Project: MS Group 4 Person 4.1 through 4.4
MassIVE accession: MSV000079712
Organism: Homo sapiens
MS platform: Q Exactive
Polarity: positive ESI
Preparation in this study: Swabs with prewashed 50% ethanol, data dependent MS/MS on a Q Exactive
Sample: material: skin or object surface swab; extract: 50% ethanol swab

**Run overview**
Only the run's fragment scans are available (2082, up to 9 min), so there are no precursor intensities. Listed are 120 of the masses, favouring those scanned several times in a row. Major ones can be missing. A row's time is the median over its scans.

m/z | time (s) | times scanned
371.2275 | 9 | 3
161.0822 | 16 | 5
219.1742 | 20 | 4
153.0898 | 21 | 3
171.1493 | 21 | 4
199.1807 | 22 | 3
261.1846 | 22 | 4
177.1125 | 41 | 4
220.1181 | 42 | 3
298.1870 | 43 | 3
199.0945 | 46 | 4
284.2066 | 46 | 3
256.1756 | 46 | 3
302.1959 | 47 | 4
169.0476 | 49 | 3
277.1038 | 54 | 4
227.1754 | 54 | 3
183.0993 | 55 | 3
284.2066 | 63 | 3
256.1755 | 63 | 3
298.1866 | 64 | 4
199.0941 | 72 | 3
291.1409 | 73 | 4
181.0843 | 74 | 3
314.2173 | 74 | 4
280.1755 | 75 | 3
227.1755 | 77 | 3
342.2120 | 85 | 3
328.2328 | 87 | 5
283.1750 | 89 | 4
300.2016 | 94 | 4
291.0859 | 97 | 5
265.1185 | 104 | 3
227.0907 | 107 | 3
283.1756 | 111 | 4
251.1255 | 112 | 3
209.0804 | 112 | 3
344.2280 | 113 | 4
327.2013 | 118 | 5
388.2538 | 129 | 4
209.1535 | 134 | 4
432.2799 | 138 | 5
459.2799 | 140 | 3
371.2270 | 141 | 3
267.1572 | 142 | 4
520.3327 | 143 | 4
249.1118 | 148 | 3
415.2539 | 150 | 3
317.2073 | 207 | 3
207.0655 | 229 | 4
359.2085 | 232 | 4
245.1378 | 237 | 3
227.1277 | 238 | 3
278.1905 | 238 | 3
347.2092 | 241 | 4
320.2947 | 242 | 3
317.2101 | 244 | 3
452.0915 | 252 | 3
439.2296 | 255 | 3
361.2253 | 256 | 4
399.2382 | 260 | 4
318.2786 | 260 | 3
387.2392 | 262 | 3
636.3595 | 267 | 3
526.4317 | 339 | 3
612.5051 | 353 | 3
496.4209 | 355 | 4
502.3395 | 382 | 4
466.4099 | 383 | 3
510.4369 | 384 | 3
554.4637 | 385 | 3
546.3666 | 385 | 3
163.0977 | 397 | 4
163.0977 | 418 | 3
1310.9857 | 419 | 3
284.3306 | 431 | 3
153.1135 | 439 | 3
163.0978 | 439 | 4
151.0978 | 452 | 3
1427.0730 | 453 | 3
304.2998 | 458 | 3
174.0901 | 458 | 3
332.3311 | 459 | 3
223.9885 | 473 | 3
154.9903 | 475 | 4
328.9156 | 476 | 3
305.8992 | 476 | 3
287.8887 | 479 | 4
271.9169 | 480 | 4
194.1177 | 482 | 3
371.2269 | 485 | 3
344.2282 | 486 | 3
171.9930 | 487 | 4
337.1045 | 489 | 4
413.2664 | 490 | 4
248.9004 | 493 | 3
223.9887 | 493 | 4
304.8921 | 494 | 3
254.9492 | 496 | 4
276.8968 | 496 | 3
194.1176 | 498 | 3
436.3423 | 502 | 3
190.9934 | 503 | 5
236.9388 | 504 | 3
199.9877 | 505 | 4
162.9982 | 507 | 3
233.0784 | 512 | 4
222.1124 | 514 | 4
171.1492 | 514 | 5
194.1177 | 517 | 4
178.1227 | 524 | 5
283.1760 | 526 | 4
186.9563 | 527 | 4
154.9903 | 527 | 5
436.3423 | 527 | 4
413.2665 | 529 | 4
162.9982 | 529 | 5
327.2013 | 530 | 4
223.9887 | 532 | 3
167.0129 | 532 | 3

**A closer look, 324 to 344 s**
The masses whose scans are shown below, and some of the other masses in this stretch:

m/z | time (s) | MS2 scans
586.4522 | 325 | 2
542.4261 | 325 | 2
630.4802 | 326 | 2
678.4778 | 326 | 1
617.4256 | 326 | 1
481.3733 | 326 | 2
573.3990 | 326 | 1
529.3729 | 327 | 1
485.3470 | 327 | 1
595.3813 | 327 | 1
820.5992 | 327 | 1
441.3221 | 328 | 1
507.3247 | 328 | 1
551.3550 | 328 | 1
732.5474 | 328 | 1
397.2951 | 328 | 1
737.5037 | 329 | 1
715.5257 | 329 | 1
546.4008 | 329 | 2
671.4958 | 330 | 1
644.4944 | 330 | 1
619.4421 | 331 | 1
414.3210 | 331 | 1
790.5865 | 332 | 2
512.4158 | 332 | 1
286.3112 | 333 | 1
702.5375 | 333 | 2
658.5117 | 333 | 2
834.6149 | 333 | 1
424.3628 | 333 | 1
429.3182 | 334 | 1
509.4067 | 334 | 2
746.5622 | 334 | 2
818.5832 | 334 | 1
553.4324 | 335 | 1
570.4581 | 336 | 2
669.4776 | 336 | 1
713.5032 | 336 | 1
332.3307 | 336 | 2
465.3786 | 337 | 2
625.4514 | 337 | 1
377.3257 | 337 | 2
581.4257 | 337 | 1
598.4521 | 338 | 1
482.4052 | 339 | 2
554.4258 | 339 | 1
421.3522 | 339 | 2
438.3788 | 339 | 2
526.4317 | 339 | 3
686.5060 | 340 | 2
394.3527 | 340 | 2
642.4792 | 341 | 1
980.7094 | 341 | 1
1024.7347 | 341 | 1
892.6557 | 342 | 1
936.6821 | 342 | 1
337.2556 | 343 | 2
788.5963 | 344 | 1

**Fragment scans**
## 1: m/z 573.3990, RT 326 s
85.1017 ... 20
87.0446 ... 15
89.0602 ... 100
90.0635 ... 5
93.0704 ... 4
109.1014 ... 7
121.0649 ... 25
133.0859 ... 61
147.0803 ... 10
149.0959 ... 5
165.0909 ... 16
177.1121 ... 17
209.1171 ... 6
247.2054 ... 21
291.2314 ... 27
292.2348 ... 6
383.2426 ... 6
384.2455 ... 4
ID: Tentatively CCCCCCCCCc1ccc(OCCOCCOCCOCCOCCOCCOCCOCCO)cc1 or a related isomer (C31H56O9, [M+H]+).
Possible structures for C31H56O9 [M+H]+ (probability): CCCCCCCCCc1ccc(OCCOCCOCCOCCOCCOCCOCCOCCO)cc1, p=0.25; CCCCCCC(C)(C)c1ccc(OCCOCCOCCOCCOCCOCCOCCOCCO)cc1, p=0.06; CCC(C)CCC(CC)c1ccc(OCCOCCOCCOCCOCCOCCOCCOCCO)cc1, p=0.03; none of these, p=0.66
Peak formulas, by exact mass: m/z 383.2426 C21H35O6+; m/z 291.2314 C19H31O2+; m/z 247.2054 C17H27O+; m/z 209.1171 C12H17O3+; m/z 165.0909 C10H13O2+; m/z 149.0959 C10H13O+; m/z 147.0803 C10H11O+; m/z 121.0649 C8H9O+; m/z 109.1014 C8H13+; m/z 93.0704 C7H9+; m/z 87.0446 C4H7O2+; m/z 85.1017 C6H13+

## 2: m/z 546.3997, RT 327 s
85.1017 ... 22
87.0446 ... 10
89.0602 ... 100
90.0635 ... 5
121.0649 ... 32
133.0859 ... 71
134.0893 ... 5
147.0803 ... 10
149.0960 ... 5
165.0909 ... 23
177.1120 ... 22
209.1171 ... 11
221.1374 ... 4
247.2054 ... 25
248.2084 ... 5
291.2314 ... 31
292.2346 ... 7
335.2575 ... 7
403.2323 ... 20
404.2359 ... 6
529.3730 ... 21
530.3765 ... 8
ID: Tentatively CCCCCCCCCc1ccc(OCCOCCOCCOCCOCCOCCOCCO)cc1 or a related isomer (C29H52O8, [M+NH4]+). Class: Benzene and substituted derivatives.
Possible structures for C29H52O8 [M+NH4]+ (probability): CCCCCCCCCc1ccc(OCCOCCOCCOCCOCCOCCOCCO)cc1, p=0.22; CCCCCCC(C)(C)c1ccc(OCCOCCOCCOCCOCCOCCOCCO)cc1, p=0.18; none of these, p=0.60
Peak formulas, by exact mass: m/z 529.3730 C29H53O8+; m/z 403.2323 C20H35O8+; m/z 291.2314 C19H31O2+; m/z 247.2054 C17H27O+; m/z 209.1171 C12H17O3+; m/z 165.0909 C10H13O2+; m/z 149.0960 C10H13O+; m/z 147.0803 C10H11O+; m/z 121.0649 C8H9O+; m/z 87.0446 C4H7O2+; m/z 85.1017 C6H13+

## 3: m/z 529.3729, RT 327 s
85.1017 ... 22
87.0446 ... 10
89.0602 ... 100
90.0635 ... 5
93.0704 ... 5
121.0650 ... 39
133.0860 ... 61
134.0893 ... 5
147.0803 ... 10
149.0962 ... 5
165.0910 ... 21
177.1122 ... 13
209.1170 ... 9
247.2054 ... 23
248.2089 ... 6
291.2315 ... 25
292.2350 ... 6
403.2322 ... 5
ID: Appears at about the same time as scan 2, and together they fit one molecule, C29H52O8, as [M+NH4]+ there and [M+H]+ here. So this ion is probably C29H53O8+.
Possible structures for C29H52O8 [M+H]+ (probability): CCCCCCCCCc1ccc(OCCOCCOCCOCCOCCOCCOCCO)cc1, p=0.22; CCCCCCC(C)(C)c1ccc(OCCOCCOCCOCCOCCOCCOCCO)cc1, p=0.15; none of these, p=0.63
Peak formulas, by exact mass: m/z 403.2322 C20H35O8+; m/z 291.2315 C19H31O2+; m/z 247.2054 C17H27O+; m/z 209.1170 C12H17O3+; m/z 165.0910 C10H13O2+; m/z 149.0962 C10H13O+; m/z 147.0803 C10H11O+; m/z 121.0650 C8H9O+; m/z 93.0704 C7H9+; m/z 87.0446 C4H7O2+; m/z 85.1017 C6H13+

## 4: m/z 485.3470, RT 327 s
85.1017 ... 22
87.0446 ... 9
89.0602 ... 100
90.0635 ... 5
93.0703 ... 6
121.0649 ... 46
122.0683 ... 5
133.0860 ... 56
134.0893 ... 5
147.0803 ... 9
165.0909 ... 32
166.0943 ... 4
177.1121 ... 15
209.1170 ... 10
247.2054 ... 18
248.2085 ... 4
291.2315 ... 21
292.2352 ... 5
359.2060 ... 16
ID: Tentatively CCCCCCCCCc1ccc(OCCOCCOCCOCCOCCOCCO)cc1 or a related isomer (C27H48O7, [M+H]+). Class: Benzene and substituted derivatives.
Possible structures for C27H48O7 [M+H]+ (probability): CCCCCCCCCc1ccc(OCCOCCOCCOCCOCCOCCO)cc1, p=0.12; CCCCCCC(C)(C)c1ccc(OCCOCCOCCOCCOCCOCCO)cc1, p=0.12; none of these, p=0.76
Peak formulas, by exact mass: m/z 359.2060 C18H31O7+; m/z 291.2315 C19H31O2+; m/z 247.2054 C17H27O+; m/z 209.1170 C12H17O3+; m/z 165.0909 C10H13O2+; m/z 147.0803 C10H11O+; m/z 121.0649 C8H9O+; m/z 93.0703 C7H9+; m/z 87.0446 C4H7O2+; m/z 85.1017 C6H13+

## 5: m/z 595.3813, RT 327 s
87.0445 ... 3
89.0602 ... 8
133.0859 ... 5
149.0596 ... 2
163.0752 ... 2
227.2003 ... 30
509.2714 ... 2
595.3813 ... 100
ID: Elutes with scan 1, and together they fit one molecule, C31H56O9, as [M+H]+ there and [M+Na]+ here. Tentatively CCCCCCCCCc1ccc(OCCOCCOCCOCCOCCOCCOCCOCCO)cc1 or a related isomer (C31H56O9, [M+Na]+). Another ion of the same compound would help confirm this.
Peak formulas, by exact mass: m/z 595.3813 C31H56NaO9+ precursor; m/z 509.2714 C25H42NaO9+; m/z 227.2003 C14H27O2+; m/z 163.0752 C10H11O2+; m/z 149.0596 C9H9O2+; m/z 87.0445 C4H7O2+

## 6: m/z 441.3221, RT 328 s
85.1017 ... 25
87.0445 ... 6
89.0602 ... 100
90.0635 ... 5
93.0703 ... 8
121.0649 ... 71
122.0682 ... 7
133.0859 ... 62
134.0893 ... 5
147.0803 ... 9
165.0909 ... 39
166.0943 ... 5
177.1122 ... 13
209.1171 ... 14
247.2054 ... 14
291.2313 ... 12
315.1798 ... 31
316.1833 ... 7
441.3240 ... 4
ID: C25H45O6+; most likely C25H44O6 as [M+H]+. No structure assigned.
Possible structures for C25H44O6 [M+H]+ (probability): CCCCCCC(C)(C)c1ccc(OCCOCCOCCOCCOCCO)cc1, p=0.23; CCCCCCCCCc1ccc(OCCOCCOCCOCCOCCO)cc1, p=0.22; none of these, p=0.55
Peak formulas, by exact mass: m/z 441.3240 C25H45O6+ precursor; m/z 315.1798 C16H27O6+; m/z 291.2313 C19H31O2+; m/z 247.2054 C17H27O+; m/z 209.1171 C12H17O3+; m/z 165.0909 C10H13O2+; m/z 147.0803 C10H11O+; m/z 121.0649 C8H9O+; m/z 93.0703 C7H9+; m/z 87.0445 C4H7O2+; m/z 85.1017 C6H13+

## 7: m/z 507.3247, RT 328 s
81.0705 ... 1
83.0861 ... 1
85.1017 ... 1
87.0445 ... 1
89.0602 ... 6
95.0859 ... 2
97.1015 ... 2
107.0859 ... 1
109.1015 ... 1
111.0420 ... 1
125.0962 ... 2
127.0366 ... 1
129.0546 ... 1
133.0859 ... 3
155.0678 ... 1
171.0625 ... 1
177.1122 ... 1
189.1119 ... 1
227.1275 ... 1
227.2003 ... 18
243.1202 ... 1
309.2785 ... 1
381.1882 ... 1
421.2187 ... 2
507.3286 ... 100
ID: Fragments with one fitting formula: 125.0962 C8H13O+, 109.1015 C8H13+, 97.1015 C7H13+, 95.0859 C7H11+, 89.0602 C4H9O2+, 87.0445 C4H7O2+, 85.1017 C6H13+, 83.0861 C6H11+, 81.0705 C6H9+.

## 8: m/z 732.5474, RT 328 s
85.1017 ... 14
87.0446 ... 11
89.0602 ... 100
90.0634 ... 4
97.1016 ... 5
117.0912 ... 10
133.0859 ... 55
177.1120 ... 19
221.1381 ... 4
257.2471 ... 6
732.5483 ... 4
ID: Tentatively CCCCCCCCCCCCOCCOCCOCCOCCOCCOCCOCCOCCOCCOCCOCCOCCO or a related isomer (C36H74O13, [M+NH4]+).
Peak formulas, by exact mass: m/z 732.5483 C36H78NO13+ precursor; m/z 257.2471 C16H33O2+; m/z 221.1381 C10H21O5+; m/z 117.0912 C6H13O2+; m/z 97.1016 C7H13+; m/z 89.0602 C4H9O2+; m/z 87.0446 C4H7O2+; m/z 85.1017 C6H13+

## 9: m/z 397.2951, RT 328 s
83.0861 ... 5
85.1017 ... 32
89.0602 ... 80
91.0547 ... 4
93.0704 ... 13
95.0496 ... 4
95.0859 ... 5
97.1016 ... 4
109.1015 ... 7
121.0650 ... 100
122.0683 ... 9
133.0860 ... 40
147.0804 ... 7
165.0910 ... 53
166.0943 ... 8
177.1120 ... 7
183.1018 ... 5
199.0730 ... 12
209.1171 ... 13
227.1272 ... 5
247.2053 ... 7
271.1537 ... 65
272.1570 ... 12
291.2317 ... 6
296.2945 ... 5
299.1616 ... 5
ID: C23H41O5+; most likely C23H40O5 as [M+H]+. No structure assigned.
Possible structures for C23H40O5 [M+H]+ (probability): CCCCCCC(C)(C)c1ccc(OCCOCCOCCOCCO)cc1, p=0.25; nonoxynol 4, CCCCCCCCCc1ccc(OCCOCCOCCOCCO)cc1, p=0.19; none of these, p=0.56
Peak formulas, by exact mass: m/z 291.2317 C19H31O2+; m/z 271.1537 C14H23O5+; m/z 247.2053 C17H27O+; m/z 227.1272 C12H19O4+; m/z 209.1171 C12H17O3+; m/z 183.1018 C10H15O3+; m/z 165.0910 C10H13O2+; m/z 147.0804 C10H11O+; m/z 121.0650 C8H9O+; m/z 109.1015 C8H13+; m/z 97.1016 C7H13+; m/z 95.0859 C7H11+; m/z 95.0496 C6H7O+; m/z 93.0704 C7H9+; m/z 91.0547 C7H7+; m/z 85.1017 C6H13+; m/z 83.0861 C6H11+

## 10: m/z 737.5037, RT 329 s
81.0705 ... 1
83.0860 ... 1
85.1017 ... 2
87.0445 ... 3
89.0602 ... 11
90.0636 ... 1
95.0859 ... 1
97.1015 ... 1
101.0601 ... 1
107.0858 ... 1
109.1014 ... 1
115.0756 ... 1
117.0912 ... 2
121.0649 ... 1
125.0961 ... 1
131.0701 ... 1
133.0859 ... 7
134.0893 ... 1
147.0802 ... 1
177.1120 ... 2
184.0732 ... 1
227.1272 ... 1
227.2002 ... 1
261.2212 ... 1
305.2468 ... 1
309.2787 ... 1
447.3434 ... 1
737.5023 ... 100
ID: Comes out with scan 8, and the two masses fit one molecule, C36H74O13, as [M+NH4]+ there and [M+Na]+ here. The ion is then C36H74NaO13+.
Peak formulas, by exact mass: m/z 737.5023 C36H74NaO13+ precursor; m/z 309.2787 C20H37O2+; m/z 261.2212 C18H29O+; m/z 227.2002 C14H27O2+; m/z 227.1272 C12H19O4+; m/z 147.0802 C10H11O+; m/z 131.0701 C6H11O3+; m/z 125.0961 C8H13O+; m/z 121.0649 C8H9O+; m/z 117.0912 C6H13O2+; m/z 115.0756 C6H11O2+; m/z 109.1014 C8H13+; m/z 107.0858 C8H11+; m/z 101.0601 C5H9O2+; m/z 97.1015 C7H13+; m/z 95.0859 C7H11+; m/z 89.0602 C4H9O2+; m/z 87.0445 C4H7O2+; m/z 85.1017 C6H13+; m/z 83.0860 C6H11+; m/z 81.0705 C6H9+

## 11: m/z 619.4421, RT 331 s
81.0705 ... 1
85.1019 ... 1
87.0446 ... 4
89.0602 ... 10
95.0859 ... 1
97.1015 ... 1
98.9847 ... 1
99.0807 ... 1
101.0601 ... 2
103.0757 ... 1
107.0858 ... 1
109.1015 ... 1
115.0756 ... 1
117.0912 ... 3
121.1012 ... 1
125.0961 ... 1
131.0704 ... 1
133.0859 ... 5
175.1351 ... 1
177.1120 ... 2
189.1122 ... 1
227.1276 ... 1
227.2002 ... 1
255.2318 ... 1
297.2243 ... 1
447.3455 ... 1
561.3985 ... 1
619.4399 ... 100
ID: C31H64NaO10+; most likely C31H64O10 as [M+Na]+. No structure assigned. Another ion of the same compound would help confirm this.
Peak formulas, by exact mass: m/z 619.4399 C31H64NaO10+ precursor; m/z 447.3455 C28H47O4+; m/z 255.2318 C16H31O2+; m/z 227.2002 C14H27O2+; m/z 227.1276 C12H19O4+; m/z 189.1122 C9H17O4+; m/z 131.0704 C6H11O3+; m/z 125.0961 C8H13O+; m/z 121.1012 C9H13+; m/z 117.0912 C6H13O2+; m/z 115.0756 C6H11O2+; m/z 109.1015 C8H13+; m/z 107.0858 C8H11+; m/z 103.0757 C5H11O2+; m/z 101.0601 C5H9O2+; m/z 99.0807 C6H11O+; m/z 97.1015 C7H13+; m/z 95.0859 C7H11+; m/z 89.0602 C4H9O2+; m/z 87.0446 C4H7O2+; m/z 85.1019 C6H13+; m/z 81.0705 C6H9+

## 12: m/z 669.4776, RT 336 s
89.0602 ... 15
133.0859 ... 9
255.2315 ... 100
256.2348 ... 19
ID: Ion formula probably C34H69O12+. Another ion of the same compound would help confirm this.
Peak formulas, by exact mass: m/z 255.2315 C16H31O2+; m/z 89.0602 C4H9O2+

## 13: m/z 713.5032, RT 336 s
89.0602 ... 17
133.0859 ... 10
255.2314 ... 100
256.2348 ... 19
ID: Likely CCCCCCCCCCCCCC(=O)OCCOCCOCCOCCOCCOCCOCCOCCOCCOCCOCCO or a close isomer (C36H72O13, [M+H]+).
Peak formulas, by exact mass: m/z 255.2314 C16H31O2+; m/z 89.0602 C4H9O2+

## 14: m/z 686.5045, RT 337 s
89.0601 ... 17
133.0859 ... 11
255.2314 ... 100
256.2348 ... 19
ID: Tentatively CCCCCCCCCCCCCC(=O)OCCOCCOCCOCCOCCOCCOCCOCCOCCOCCO or a related isomer (C34H68O12, [M+NH4]+). Class: Fatty Acyls.
Peak formulas, by exact mass: m/z 255.2314 C16H31O2+; m/z 89.0601 C4H9O2+

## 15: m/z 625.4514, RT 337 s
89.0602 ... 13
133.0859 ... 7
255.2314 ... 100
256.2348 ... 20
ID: Likely CCCCCCCCCCCCCC(=O)OCCOCCOCCOCCOCCOCCOCCOCCOCCO or a close isomer (C32H64O11, [M+H]+).
Peak formulas, by exact mass: m/z 255.2314 C16H31O2+; m/z 89.0602 C4H9O2+

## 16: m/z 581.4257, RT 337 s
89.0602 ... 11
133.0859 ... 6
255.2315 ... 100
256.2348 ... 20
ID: Tentatively CCCCCCCCCCCCCC(=O)OCCOCCOCCOCCOCCOCCOCCOCCO or a related isomer (C30H60O10, [M+H]+). Class: Fatty Acyls.
Peak formulas, by exact mass: m/z 255.2315 C16H31O2+; m/z 89.0602 C4H9O2+

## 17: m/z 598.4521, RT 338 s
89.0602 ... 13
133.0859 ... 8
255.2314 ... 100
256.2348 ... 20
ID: Elutes with scan 16, and the two masses fit one molecule, C30H60O10, as [M+H]+ there and [M+NH4]+ here. Likely CCCCCCCCCCCCCC(=O)OCCOCCOCCOCCOCCOCCOCCOCCO or a close isomer (C30H60O10, [M+NH4]+).
Peak formulas, by exact mass: m/z 255.2314 C16H31O2+; m/z 89.0602 C4H9O2+

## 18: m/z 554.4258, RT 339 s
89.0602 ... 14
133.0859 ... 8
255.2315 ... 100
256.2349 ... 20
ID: Likely CCCCCCCCCCCCCC(=O)OCCOCCOCCOCCOCCOCCOCCO or a close isomer (C28H56O9, [M+NH4]+).
Peak formulas, by exact mass: m/z 255.2315 C16H31O2+; m/z 89.0602 C4H9O2+

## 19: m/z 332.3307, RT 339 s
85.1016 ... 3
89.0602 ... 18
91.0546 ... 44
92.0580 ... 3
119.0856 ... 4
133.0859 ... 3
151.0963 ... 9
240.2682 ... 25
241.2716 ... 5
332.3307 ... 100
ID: Likely Benzyl-dimethyl-tetradecylammonium, CCCCCCCCCCCCCC[N+](C)(C)Cc1ccccc1 or a close isomer (C23H42N, [M]+).
Peak formulas, by exact mass: m/z 332.3307 C23H42N+ precursor; m/z 240.2682 C16H34N+; m/z 119.0856 C9H11+; m/z 91.0546 C7H7+; m/z 85.1016 C6H13+

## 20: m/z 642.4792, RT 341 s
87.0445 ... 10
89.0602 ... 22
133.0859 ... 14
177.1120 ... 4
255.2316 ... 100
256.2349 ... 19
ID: Elutes with scan 15, and together they fit one molecule, C32H64O11, as [M+H]+ there and [M+NH4]+ here. Likely CCCCCCCCCCCCCC(=O)OCCOCCOCCOCCOCCOCCOCCOCCOCCO or a close isomer (C32H64O11, [M+NH4]+). Class: Fatty Acyls.
Peak formulas, by exact mass: m/z 255.2316 C16H31O2+; m/z 89.0602 C4H9O2+; m/z 87.0445 C4H7O2+

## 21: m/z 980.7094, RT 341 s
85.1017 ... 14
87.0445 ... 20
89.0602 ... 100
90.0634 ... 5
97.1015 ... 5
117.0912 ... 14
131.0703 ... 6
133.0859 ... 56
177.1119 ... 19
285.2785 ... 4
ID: Tentatively CCCCCCCCCCCCCCOCCOCCOCCOCCOCCOCCOCCOCCOCCOCCOCCOCCOCCOCCOCCOCCOCCO or a related isomer (C48H98O18, [M+NH4]+).
Possible structures for C48H98O18 [M+NH4]+ (probability): CCCCCCCCCCCCCCOCCOCCOCCOCCOCCOCCOCCOCCOCCOCCOCCOCCOCCOCCOCCOCCOCCO, p=0.30; none of these, p=0.70
Peak formulas, by exact mass: m/z 285.2785 C18H37O2+; m/z 131.0703 C6H11O3+; m/z 117.0912 C6H13O2+; m/z 97.1015 C7H13+; m/z 89.0602 C4H9O2+; m/z 87.0445 C4H7O2+; m/z 85.1017 C6H13+

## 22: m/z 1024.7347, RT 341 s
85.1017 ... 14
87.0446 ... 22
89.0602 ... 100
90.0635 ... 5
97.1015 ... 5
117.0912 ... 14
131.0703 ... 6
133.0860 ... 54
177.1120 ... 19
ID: Tentatively CCCCCCCCCCCCCCOCCOCCOCCOCCOCCOCCOCCOCCOCCOCCOCCOCCOCCOCCOCCOCCOCCOCCO or a related isomer (C50H102O19, [M+NH4]+).
Possible structures for C50H102O19 [M+NH4]+ (probability): CCCCCCCCCCCCCCOCCOCCOCCOCCOCCOCCOCCOCCOCCOCCOCCOCCOCCOCCOCCOCCOCCOCCO, p=0.33; none of these, p=0.67
Peak formulas, by exact mass: m/z 131.0703 C6H11O3+; m/z 117.0912 C6H13O2+; m/z 97.1015 C7H13+; m/z 89.0602 C4H9O2+; m/z 87.0446 C4H7O2+; m/z 85.1017 C6H13+

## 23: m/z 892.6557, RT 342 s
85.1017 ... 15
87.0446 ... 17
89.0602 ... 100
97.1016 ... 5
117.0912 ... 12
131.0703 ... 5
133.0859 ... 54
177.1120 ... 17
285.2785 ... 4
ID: Tentatively CCCCCCCCCCCCCCOCCOCCOCCOCCOCCOCCOCCOCCOCCOCCOCCOCCOCCOCCOCCO or a related isomer (C44H90O16, [M+NH4]+).
Possible structures for C44H90O16 [M+NH4]+ (probability): CCCCCCCCCCCCCCOCCOCCOCCOCCOCCOCCOCCOCCOCCOCCOCCOCCOCCOCCOCCO, p=0.33; none of these, p=0.67
Peak formulas, by exact mass: m/z 285.2785 C18H37O2+; m/z 131.0703 C6H11O3+; m/z 117.0912 C6H13O2+; m/z 97.1016 C7H13+; m/z 89.0602 C4H9O2+; m/z 87.0446 C4H7O2+; m/z 85.1017 C6H13+

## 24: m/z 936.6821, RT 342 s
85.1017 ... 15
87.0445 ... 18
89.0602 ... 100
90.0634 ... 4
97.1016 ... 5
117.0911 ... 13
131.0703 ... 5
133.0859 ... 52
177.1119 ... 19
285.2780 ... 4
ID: Tentatively CCCCCCCCCCCCCCOCCOCCOCCOCCOCCOCCOCCOCCOCCOCCOCCOCCOCCOCCOCCOCCO or a related isomer (C46H94O17, [M+NH4]+).
Possible structures for C46H94O17 [M+NH4]+ (probability): CCCCCCCCCCCCCCOCCOCCOCCOCCOCCOCCOCCOCCOCCOCCOCCOCCOCCOCCOCCOCCO, p=0.41; none of these, p=0.59
Peak formulas, by exact mass: m/z 285.2780 C18H37O2+; m/z 131.0703 C6H11O3+; m/z 117.0911 C6H13O2+; m/z 97.1016 C7H13+; m/z 89.0602 C4H9O2+; m/z 87.0445 C4H7O2+; m/z 85.1017 C6H13+

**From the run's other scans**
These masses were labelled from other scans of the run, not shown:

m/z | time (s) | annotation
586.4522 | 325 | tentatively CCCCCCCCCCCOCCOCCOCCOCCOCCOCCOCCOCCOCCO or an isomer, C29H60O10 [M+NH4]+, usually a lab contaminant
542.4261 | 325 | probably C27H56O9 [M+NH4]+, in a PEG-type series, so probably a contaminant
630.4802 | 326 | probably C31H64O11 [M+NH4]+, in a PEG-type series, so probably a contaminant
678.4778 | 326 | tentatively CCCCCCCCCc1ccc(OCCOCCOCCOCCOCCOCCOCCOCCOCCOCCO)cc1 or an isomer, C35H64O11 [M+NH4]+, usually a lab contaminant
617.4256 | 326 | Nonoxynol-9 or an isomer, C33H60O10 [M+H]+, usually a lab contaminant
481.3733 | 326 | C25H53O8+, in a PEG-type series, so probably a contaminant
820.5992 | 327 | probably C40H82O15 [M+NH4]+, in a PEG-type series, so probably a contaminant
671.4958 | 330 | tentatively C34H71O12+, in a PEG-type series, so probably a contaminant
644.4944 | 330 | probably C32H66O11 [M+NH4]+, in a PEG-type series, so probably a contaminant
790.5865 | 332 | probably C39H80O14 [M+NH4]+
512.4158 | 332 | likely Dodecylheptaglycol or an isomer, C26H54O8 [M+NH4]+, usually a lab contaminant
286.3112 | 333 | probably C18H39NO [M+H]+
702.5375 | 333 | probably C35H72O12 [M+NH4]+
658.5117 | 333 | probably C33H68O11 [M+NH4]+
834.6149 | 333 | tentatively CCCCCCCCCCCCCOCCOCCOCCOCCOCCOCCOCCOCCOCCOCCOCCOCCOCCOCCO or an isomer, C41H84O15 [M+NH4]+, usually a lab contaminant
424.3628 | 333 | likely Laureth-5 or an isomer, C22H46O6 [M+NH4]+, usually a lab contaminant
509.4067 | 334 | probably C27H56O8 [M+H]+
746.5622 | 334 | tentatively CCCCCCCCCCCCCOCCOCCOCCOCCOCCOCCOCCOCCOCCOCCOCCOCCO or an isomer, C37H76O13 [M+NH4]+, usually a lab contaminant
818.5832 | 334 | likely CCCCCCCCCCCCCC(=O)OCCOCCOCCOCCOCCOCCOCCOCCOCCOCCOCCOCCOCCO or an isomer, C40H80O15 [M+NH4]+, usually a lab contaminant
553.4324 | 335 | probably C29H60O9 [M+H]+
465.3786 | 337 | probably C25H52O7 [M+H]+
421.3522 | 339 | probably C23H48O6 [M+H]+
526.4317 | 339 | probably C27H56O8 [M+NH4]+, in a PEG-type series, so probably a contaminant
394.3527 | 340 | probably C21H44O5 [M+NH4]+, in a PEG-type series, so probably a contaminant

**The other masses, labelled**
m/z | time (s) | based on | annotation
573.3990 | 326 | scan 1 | tentatively CCCCCCCCCc1ccc(OCCOCCOCCOCCOCCOCCOCCOCCO)cc1 or an isomer, C31H56O9 [M+H]+, usually a lab contaminant
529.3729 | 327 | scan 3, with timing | probably [M+H]+ of the molecule that gives 546.4008 (tentatively CCCCCCCCCc1ccc(OCCOCCOCCOCCOCCOCCOCCO)cc1 or an isomer), usually a lab contaminant
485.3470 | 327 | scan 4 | tentatively CCCCCCCCCc1ccc(OCCOCCOCCOCCOCCOCCO)cc1 or an isomer, C27H48O7 [M+H]+, usually a lab contaminant
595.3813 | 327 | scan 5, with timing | probably [M+Na]+ of the molecule that gives 573.3990 (tentatively CCCCCCCCCc1ccc(OCCOCCOCCOCCOCCOCCOCCOCCO)cc1 or an isomer), usually a lab contaminant
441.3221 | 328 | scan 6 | probably C25H44O6 [M+H]+, in a PEG-type series, so probably a contaminant
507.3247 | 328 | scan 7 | no label
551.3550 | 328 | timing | probably [M+Na]+ of the molecule that gives 546.4008 (tentatively CCCCCCCCCc1ccc(OCCOCCOCCOCCOCCOCCOCCO)cc1 or an isomer), usually a lab contaminant
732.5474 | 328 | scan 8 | tentatively CCCCCCCCCCCCOCCOCCOCCOCCOCCOCCOCCOCCOCCOCCOCCOCCO or an isomer, C36H74O13 [M+NH4]+, usually a lab contaminant
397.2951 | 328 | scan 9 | probably C23H40O5 [M+H]+, in a PEG-type series, so probably a contaminant
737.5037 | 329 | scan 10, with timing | probably [M+Na]+ of the molecule that gives 732.5474 (C36H74O13), usually a lab contaminant
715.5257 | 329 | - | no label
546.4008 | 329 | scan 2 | tentatively CCCCCCCCCc1ccc(OCCOCCOCCOCCOCCOCCOCCO)cc1 or an isomer, C29H52O8 [M+NH4]+, usually a lab contaminant
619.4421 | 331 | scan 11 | probably C31H64O10 [M+Na]+
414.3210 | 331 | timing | probably [M+NH4]+ of the molecule that gives 397.2951 (C23H40O5), in a PEG-type series, so probably a contaminant
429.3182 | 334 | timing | probably [M+Na]+ of the molecule that gives 424.3628 (likely Laureth-5 or an isomer), usually a lab contaminant
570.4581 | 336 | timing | probably [M+NH4]+ of the molecule that gives 553.4324 (C29H60O9)
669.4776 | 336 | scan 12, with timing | probably [M+H]+ of the molecule that gives 686.5060 (C34H68O12), usually a lab contaminant
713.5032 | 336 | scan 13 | likely CCCCCCCCCCCCCC(=O)OCCOCCOCCOCCOCCOCCOCCOCCOCCOCCOCCO or an isomer, C36H72O13 [M+H]+, usually a lab contaminant
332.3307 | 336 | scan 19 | likely Benzyl-dimethyl-tetradecylammonium or an isomer, C23H42N [M]+, usually a lab contaminant
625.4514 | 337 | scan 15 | likely CCCCCCCCCCCCCC(=O)OCCOCCOCCOCCOCCOCCOCCOCCOCCO or an isomer, C32H64O11 [M+H]+, usually a lab contaminant
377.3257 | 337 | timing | probably [M+H]+ of the molecule that gives 394.3527 (C21H44O5), in a PEG-type series, so probably a contaminant
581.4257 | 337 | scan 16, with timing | probably [M+H]+ of the molecule that gives 598.4521 (likely CCCCCCCCCCCCCC(=O)OCCOCCOCCOCCOCCOCCOCCOCCO or an isomer), usually a lab contaminant
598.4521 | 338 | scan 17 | likely CCCCCCCCCCCCCC(=O)OCCOCCOCCOCCOCCOCCOCCOCCO or an isomer, C30H60O10 [M+NH4]+, usually a lab contaminant
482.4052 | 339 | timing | probably [M+NH4]+ of the molecule that gives 465.3786 (C25H52O7)
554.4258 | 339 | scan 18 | likely CCCCCCCCCCCCCC(=O)OCCOCCOCCOCCOCCOCCOCCO or an isomer, C28H56O9 [M+NH4]+, usually a lab contaminant
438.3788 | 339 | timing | probably [M+NH4]+ of the molecule that gives 421.3522 (C23H48O6)
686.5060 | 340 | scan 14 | tentatively CCCCCCCCCCCCCC(=O)OCCOCCOCCOCCOCCOCCOCCOCCOCCOCCO or an isomer, C34H68O12 [M+NH4]+, usually a lab contaminant
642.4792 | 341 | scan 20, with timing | probably [M+NH4]+ of the molecule that gives 625.4514 (C32H64O11), usually a lab contaminant
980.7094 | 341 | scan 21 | tentatively CCCCCCCCCCCCCCOCCOCCOCCOCCOCCOCCOCCOCCOCCOCCOCCOCCOCCOCCOCCOCCOCCO or an isomer, C48H98O18 [M+NH4]+, usually a lab contaminant
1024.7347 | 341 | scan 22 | tentatively CCCCCCCCCCCCCCOCCOCCOCCOCCOCCOCCOCCOCCOCCOCCOCCOCCOCCOCCOCCOCCOCCOCCO or an isomer, C50H102O19 [M+NH4]+, usually a lab contaminant
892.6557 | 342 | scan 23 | tentatively CCCCCCCCCCCCCCOCCOCCOCCOCCOCCOCCOCCOCCOCCOCCOCCOCCOCCOCCOCCO or an isomer, C44H90O16 [M+NH4]+, usually a lab contaminant
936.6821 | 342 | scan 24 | tentatively CCCCCCCCCCCCCCOCCOCCOCCOCCOCCOCCOCCOCCOCCOCCOCCOCCOCCOCCOCCOCCO or an isomer, C46H94O17 [M+NH4]+, usually a lab contaminant
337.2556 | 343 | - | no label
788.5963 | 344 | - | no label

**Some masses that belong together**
- At 326 s, 2 masses probably come from one molecule, tentatively CCCCCCCCCc1ccc(OCCOCCOCCOCCOCCOCCOCCOCCO)cc1 or an isomer (C31H56O9), usually a lab contaminant: 573.3990 [M+H]+ and 595.3813 [M+Na]+.
- At 328 s, 2 masses probably come from one molecule, tentatively CCCCCCCCCCCCOCCOCCOCCOCCOCCOCCOCCOCCOCCOCCOCCOCCO or an isomer (C36H74O13), usually a lab contaminant: 732.5474 [M+NH4]+ and 737.5037 [M+Na]+.
- At 328 s, 2 masses probably come from one molecule, C23H40O5, in a PEG-type series, so probably a contaminant: 397.2951 [M+H]+ and 414.3210 [M+NH4]+.
- At 329 s, 3 masses probably come from one molecule, tentatively CCCCCCCCCc1ccc(OCCOCCOCCOCCOCCOCCOCCO)cc1 or an isomer (C29H52O8), usually a lab contaminant: 546.4008 [M+NH4]+, 529.3729 [M+H]+ and 551.3550 [M+Na]+.
- At 333 s, 2 masses probably come from one molecule, likely Laureth-5 or an isomer (C22H46O6), usually a lab contaminant: 424.3628 [M+NH4]+ and 429.3182 [M+Na]+.
- At 335 s, 2 masses probably come from one molecule, C29H60O9: 553.4324 [M+H]+ and 570.4581 [M+NH4]+.
- At 337 s, 2 masses probably come from one molecule, C25H52O7: 465.3786 [M+H]+ and 482.4052 [M+NH4]+.
- At 337 s, 2 masses probably come from one molecule, likely CCCCCCCCCCCCCC(=O)OCCOCCOCCOCCOCCOCCOCCOCCOCCO or an isomer (C32H64O11), usually a lab contaminant: 625.4514 [M+H]+ and 642.4792 [M+NH4]+.
- At 338 s, 2 masses probably come from one molecule, likely CCCCCCCCCCCCCC(=O)OCCOCCOCCOCCOCCOCCOCCOCCO or an isomer (C30H60O10), usually a lab contaminant: 598.4521 [M+NH4]+ and 581.4257 [M+H]+.
- At 339 s, 2 masses probably come from one molecule, C23H48O6: 421.3522 [M+H]+ and 438.3788 [M+NH4]+.
- At 340 s, 2 masses probably come from one molecule, tentatively CCCCCCCCCCCCCC(=O)OCCOCCOCCOCCOCCOCCOCCOCCOCCOCCO or an isomer (C34H68O12), usually a lab contaminant: 686.5060 [M+NH4]+ and 669.4776 [M+H]+.
- At 340 s, 2 masses probably come from one molecule, C21H44O5, in a PEG-type series, so probably a contaminant: 394.3527 [M+NH4]+ and 377.3257 [M+H]+.